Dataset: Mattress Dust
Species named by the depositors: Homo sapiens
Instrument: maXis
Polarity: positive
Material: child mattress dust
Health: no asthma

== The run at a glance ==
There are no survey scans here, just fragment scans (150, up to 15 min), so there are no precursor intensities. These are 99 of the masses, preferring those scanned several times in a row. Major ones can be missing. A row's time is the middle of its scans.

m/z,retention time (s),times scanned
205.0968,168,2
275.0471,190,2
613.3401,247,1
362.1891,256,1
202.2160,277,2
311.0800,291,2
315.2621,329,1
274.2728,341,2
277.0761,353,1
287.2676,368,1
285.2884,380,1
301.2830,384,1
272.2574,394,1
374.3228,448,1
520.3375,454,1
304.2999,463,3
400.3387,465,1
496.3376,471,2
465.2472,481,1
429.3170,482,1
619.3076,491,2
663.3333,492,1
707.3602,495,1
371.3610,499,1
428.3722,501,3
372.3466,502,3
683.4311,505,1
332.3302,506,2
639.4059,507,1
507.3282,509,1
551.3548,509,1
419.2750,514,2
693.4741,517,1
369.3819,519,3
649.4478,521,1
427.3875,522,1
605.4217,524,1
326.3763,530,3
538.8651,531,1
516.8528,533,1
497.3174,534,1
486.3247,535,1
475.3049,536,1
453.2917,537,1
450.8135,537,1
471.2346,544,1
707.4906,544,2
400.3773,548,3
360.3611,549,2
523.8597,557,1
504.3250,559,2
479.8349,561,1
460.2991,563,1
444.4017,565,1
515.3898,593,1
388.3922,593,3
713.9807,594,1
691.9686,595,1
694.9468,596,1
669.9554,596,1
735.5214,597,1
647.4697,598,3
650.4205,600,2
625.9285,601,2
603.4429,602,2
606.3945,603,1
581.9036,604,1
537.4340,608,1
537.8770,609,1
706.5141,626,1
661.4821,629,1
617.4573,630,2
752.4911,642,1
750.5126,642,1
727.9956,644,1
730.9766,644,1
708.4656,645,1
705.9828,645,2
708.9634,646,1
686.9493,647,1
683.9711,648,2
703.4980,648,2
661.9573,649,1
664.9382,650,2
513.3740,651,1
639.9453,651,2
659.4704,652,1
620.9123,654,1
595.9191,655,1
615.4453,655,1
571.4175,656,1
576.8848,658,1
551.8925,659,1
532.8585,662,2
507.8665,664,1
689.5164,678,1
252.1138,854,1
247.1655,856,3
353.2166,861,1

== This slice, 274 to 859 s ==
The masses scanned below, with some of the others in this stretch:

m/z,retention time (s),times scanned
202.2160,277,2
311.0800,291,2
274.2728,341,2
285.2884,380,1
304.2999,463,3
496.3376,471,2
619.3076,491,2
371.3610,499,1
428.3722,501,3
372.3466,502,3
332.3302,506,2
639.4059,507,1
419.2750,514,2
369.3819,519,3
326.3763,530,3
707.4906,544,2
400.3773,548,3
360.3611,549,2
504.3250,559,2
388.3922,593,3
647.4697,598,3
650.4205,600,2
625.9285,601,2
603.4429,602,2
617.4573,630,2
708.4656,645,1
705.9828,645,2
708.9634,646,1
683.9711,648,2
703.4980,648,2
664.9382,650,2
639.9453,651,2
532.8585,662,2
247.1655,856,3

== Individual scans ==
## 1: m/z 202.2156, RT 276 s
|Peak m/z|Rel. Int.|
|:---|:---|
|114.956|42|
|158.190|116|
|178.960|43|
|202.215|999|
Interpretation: Likely formula C12H27NO ([M+H]+, ion C12H28NO+). Confidence 0.77.
Peaks: 158.190 C10H24N+ (C2H4O lost) | 202.215 C12H28NO+ (precursor)

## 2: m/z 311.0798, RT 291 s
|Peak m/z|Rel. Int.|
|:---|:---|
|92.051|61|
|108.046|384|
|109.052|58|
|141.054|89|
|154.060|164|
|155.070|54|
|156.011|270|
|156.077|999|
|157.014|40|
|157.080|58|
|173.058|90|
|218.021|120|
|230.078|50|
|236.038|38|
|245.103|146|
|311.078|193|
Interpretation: Likely Sulfadimethoxine, COc1cc(NS(=O)(=O)c2ccc(N)cc2)nc(OC)n1 (C12H14N4O4S, [M+H]+). Confidence 0.79. Class: Benzene and substituted derivatives.
Possible structures for C12H14N4O4S [M+H]+ (probability): Sulfadimethoxine, COc1cc(NS(=O)(=O)c2ccc(N)cc2)nc(OC)n1 79% | sulphamoprine, COc1cc(OC)nc(NS(=O)(=O)c2ccc(N)cc2)n1 9% | Sulfadoxine, COc1ncnc(NS(=O)(=O)c2ccc(N)cc2)c1OC 5% | other 7%
Peaks: 141.054 C7H9O3+ | 154.060 C6H8N3O2+ (piece *Nc1cc(OC)nc(OC)n1) | 155.070 C8H11O3+ | 156.011 C6H6NO2S+ (piece *S(=O)(=O)c1ccc(N)cc1) | 156.077 C6H10N3O2+ (piece *Nc1cc(OC)nc(OC)n1) | 245.103 C12H13N4O2+ (H2O2S lost) | 311.078 C12H15N4O4S+ (precursor)

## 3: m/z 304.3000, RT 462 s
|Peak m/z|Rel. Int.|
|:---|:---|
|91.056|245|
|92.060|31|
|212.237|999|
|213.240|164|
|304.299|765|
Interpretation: [M]+ of C21H38N; probably Benzododecinium, CCCCCCCCCCCC[N+](C)(C)Cc1ccccc1 or a near isomer. A better scan would help confirm this. Confidence 0.90.
Peaks: 212.237 C14H30N+ (C7H8 lost) | 304.299 C21H38N+ (precursor)

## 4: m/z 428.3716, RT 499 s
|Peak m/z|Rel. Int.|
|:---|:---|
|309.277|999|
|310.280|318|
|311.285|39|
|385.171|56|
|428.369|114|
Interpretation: Likely formula C25H50NO4 ([M]+, ion C25H50NO4+). Confidence 0.84.
Possible structures for C25H50NO4 [M]+ (probability): CCCCCCCCC=CCCCCCCCC(=O)OCC[N+](C)(CCO)CCO 38% | other 62%
Peaks: 309.277 C20H37O2+ | 428.369 C25H50NO4+ (precursor)

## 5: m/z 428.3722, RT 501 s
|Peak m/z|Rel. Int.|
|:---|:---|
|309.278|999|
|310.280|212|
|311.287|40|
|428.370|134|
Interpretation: Tentatively CCCCCCCCC=CCCCCCCCC(=O)OCC[N+](C)(CCO)CCO or a related isomer (C25H50NO4, [M]+). Confidence 0.59.
Peaks: 309.278 C20H37O2+ | 428.370 C25H50NO4+ (precursor)

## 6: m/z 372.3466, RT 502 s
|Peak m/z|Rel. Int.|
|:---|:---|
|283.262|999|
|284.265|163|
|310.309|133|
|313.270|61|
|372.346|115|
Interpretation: Likely formula C22H45NO3 ([M+H]+, ion C22H46NO3+). Confidence 0.82.
Possible structures for C22H46NO3 [M]+ (probability): 2-hexadecanoyloxyethyl-(2-hydroxyethyl)-dimethylazanium, CCCCCCCCCCCCCCCC(=O)OCC[N+](C)(C)CCO 11% | other 89%
Peaks: 283.262 C18H35O2+ (C4H11NO lost) | 310.309 C20H40NO+ (C2H6O2 lost) | 313.270 C19H37O3+ (C3H9N lost) | 372.346 C22H46NO3+ (precursor)

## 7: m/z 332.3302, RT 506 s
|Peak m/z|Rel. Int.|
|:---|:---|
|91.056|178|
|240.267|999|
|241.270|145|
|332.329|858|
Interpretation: Tentatively dodecyl-[(4-ethylphenyl)methyl]-dimethylazanium, CCCCCCCCCCCC[N+](C)(C)Cc1ccc(CC)cc1 or a related isomer (C23H42N, [M]+). A better scan would help confirm this. Confidence 0.54.
Peaks: 240.267 C16H34N+ (C7H8 lost) | 332.329 C23H42N+ (precursor)

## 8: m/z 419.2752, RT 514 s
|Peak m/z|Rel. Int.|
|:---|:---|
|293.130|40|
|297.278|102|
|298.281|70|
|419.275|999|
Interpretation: Tentative composition C23H40NaO5+. This ion alone may not settle the call.

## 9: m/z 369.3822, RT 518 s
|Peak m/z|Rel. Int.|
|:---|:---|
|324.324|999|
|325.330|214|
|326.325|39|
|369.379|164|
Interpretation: [M+H]+ of C23H48N2O; probably Stearamidopropyl dimethylamine, CCCCCCCCCCCCCCCCCC(=O)NCCCN(C)C or a near isomer. Confidence 0.80.
Peaks: 324.324 C21H42NO+ (C2H7N lost) | 369.379 C23H49N2O+ (precursor)

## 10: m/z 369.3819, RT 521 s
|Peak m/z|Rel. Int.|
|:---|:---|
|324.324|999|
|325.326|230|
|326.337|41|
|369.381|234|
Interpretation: [M+H]+ of C23H48N2O; probably Stearamidopropyl dimethylamine, CCCCCCCCCCCCCCCCCC(=O)NCCCN(C)C or a near isomer. Confidence 0.80. Class: Fatty Acyls.
Peaks: 324.324 C21H42NO+ (C2H7N lost) | 369.381 C23H49N2O+ (precursor)

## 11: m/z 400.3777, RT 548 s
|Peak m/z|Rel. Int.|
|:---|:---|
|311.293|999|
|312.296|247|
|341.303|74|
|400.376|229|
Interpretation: Tentatively 2-hydroxyethyl-dimethyl-(2-octadecanoyloxyethyl)azanium, CCCCCCCCCCCCCCCCCC(=O)OCC[N+](C)(C)CCO or a related isomer (C24H50NO3, [M]+). Confidence 0.59.
Peaks: 311.293 C20H39O2+ (C4H11NO lost) | 341.303 C21H41O3+ (C3H9N lost) | 400.376 C24H50NO3+ (precursor)

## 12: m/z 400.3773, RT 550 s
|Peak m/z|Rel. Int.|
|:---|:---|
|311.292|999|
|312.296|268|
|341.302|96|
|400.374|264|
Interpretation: Likely formula C24H50NO3 ([M]+, ion C24H50NO3+). Confidence 0.81.
Peaks: 311.292 C20H39O2+ (C4H11NO lost) | 341.302 C21H41O3+ (C3H9N lost) | 400.374 C24H50NO3+ (precursor)

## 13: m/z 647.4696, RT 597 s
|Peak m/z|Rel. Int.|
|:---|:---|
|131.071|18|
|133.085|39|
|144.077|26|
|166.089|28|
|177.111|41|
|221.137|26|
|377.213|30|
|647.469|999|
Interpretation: Tentative composition C33H68NaO10+. Confidence 0.59.
Possible structures for C33H68O10 [M+Na]+ (probability): CCCCCCCCCCCCCOCCOCCOCCOCCOCCOCCOCCOCCOCCOCC 17% | CCCCCCCCCCCCCCCOCCOCCOCCOCCOCCOCCOCCOCCOCCO 15% | CCCCCCCCCCCCOCC(C)OCC(C)OCC(C)OCCOCCOCCOCCOCCOCCO 12% | other 56%
Peaks: 131.071 C6H11O3+ | 221.137 C10H21O5+ | 377.213 C16H34NaO8+ | 647.469 C33H68NaO10+ (precursor)

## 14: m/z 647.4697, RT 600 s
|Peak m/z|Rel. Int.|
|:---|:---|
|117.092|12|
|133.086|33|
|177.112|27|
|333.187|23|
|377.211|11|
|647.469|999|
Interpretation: Likely formula C33H68O10 ([M+Na]+, ion C33H68NaO10+). Confidence 0.72.
Possible structures for C33H68O10 [M+Na]+ (probability): CCCCCCCCCCCCCCCOCCOCCOCCOCCOCCOCCOCCOCCOCCO 23% | CCCCCCCCCCCCOCC(C)OCC(C)OCC(C)OCCOCCOCCOCCOCCOCCO 10% | CCCCCCCCCCCCCOCCOCCOCCOCCOCCOCCOCCOCCOCCOCC 8% | other 59%
Peaks: 117.092 C6H13O2+ | 377.211 C16H34NaO8+ | 647.469 C33H68NaO10+ (precursor)

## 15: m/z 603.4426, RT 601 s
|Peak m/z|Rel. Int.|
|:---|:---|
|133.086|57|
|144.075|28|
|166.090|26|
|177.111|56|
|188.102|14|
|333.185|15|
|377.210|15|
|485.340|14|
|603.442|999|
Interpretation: Likely formula C31H64O9 ([M+Na]+, ion C31H64NaO9+). Confidence 0.78.
Possible structures for C31H64O9 [M+Na]+ (probability): CCCCCCCCCCCCCCCOCCOCCOCCOCCOCCOCCOCCOCCO 28% | CCCCCCCCCCCCCOCCOCCOCCOCCOCCOCCOCCOCCOCC 16% | CCCCCCCCCCCCOCC(C)OCC(C)OCC(C)OCCOCCOCCOCCOCCO 4% | other 52%
Peaks: 333.185 C14H30NaO7+ | 377.210 C16H34NaO8+ | 485.340 C25H50NaO7+ | 603.442 C31H64NaO9+ (precursor)

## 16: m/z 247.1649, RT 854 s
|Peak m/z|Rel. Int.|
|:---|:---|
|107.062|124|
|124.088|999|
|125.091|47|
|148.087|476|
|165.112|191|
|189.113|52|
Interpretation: Tentative composition C12H19N6+. Confidence 0.74.
Peaks: 107.062 C6H7N2+ | 124.088 C6H10N3+ | 148.087 C8H10N3+ (C4H9N3 lost) | 165.112 C8H13N4+ (C4H6N2 lost) | 189.113 C10H13N4+ (C2H6N2 lost)

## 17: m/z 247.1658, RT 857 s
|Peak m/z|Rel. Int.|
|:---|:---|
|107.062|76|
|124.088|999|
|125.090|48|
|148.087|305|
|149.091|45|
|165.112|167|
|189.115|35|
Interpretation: Tentative composition C12H19N6+. Confidence 0.74.
Peaks: 107.062 C6H7N2+ | 124.088 C6H10N3+ | 148.087 C8H10N3+ (C4H9N3 lost) | 165.112 C8H13N4+ (C4H6N2 lost)

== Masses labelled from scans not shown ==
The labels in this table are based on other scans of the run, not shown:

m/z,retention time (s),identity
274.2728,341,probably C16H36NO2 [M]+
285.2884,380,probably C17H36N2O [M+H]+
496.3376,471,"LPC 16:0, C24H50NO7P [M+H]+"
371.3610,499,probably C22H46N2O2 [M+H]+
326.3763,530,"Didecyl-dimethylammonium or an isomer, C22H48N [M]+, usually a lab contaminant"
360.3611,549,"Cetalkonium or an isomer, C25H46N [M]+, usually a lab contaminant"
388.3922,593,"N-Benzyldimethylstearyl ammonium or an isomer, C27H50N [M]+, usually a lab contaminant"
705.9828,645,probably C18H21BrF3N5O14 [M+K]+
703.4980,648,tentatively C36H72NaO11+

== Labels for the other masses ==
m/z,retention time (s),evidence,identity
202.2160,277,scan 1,probably C12H27NO [M+H]+
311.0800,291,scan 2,"likely Sulfadimethoxine, C12H14N4O4S [M+H]+, often an added standard"
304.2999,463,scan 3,"likely Benzododecinium or an isomer, C21H38N [M]+, usually a lab contaminant"
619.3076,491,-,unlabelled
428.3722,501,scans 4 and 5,"tentatively CCCCCCCCC=CCCCCCCCC(=O)OCC[N+](C)(CCO)CCO or an isomer, C25H50NO4 [M]+, usually a lab contaminant"
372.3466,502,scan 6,probably C22H45NO3 [M+H]+
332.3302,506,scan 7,"tentatively dodecyl-[(4-ethylphenyl)methyl]-dimethylazanium or an isomer, C23H42N [M]+, usually a lab contaminant"
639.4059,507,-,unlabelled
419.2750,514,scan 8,tentatively C23H40NaO5+
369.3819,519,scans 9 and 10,"likely Stearamidopropyl dimethylamine or an isomer, C23H48N2O [M+H]+, usually a lab contaminant"
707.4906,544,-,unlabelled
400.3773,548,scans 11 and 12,"tentatively 2-hydroxyethyl-dimethyl-(2-octadecanoyloxyethyl)azanium or an isomer, C24H50NO3 [M]+, usually a lab contaminant"
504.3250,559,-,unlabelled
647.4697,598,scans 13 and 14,probably C33H68O10 [M+Na]+
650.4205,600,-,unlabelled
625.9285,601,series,"probably a PEG-type polymer or detergent, one of a series 44.026 Da apart in neutral mass"
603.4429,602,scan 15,probably C31H64O9 [M+Na]+
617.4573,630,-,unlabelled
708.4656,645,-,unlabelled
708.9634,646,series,"probably a PEG-type polymer or detergent, one of a series 44.026 Da apart in neutral mass"
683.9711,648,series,"probably a PEG-type polymer or detergent, one of a series 44.026 Da apart in neutral mass"
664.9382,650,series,"probably a PEG-type polymer or detergent, one of a series 44.026 Da apart in neutral mass"
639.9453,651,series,"probably a PEG-type polymer or detergent, one of a series 44.026 Da apart in neutral mass"
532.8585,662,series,"probably a PEG-type polymer or detergent, one of a series 44.026 Da apart in neutral mass"
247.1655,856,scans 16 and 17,tentatively C12H19N6+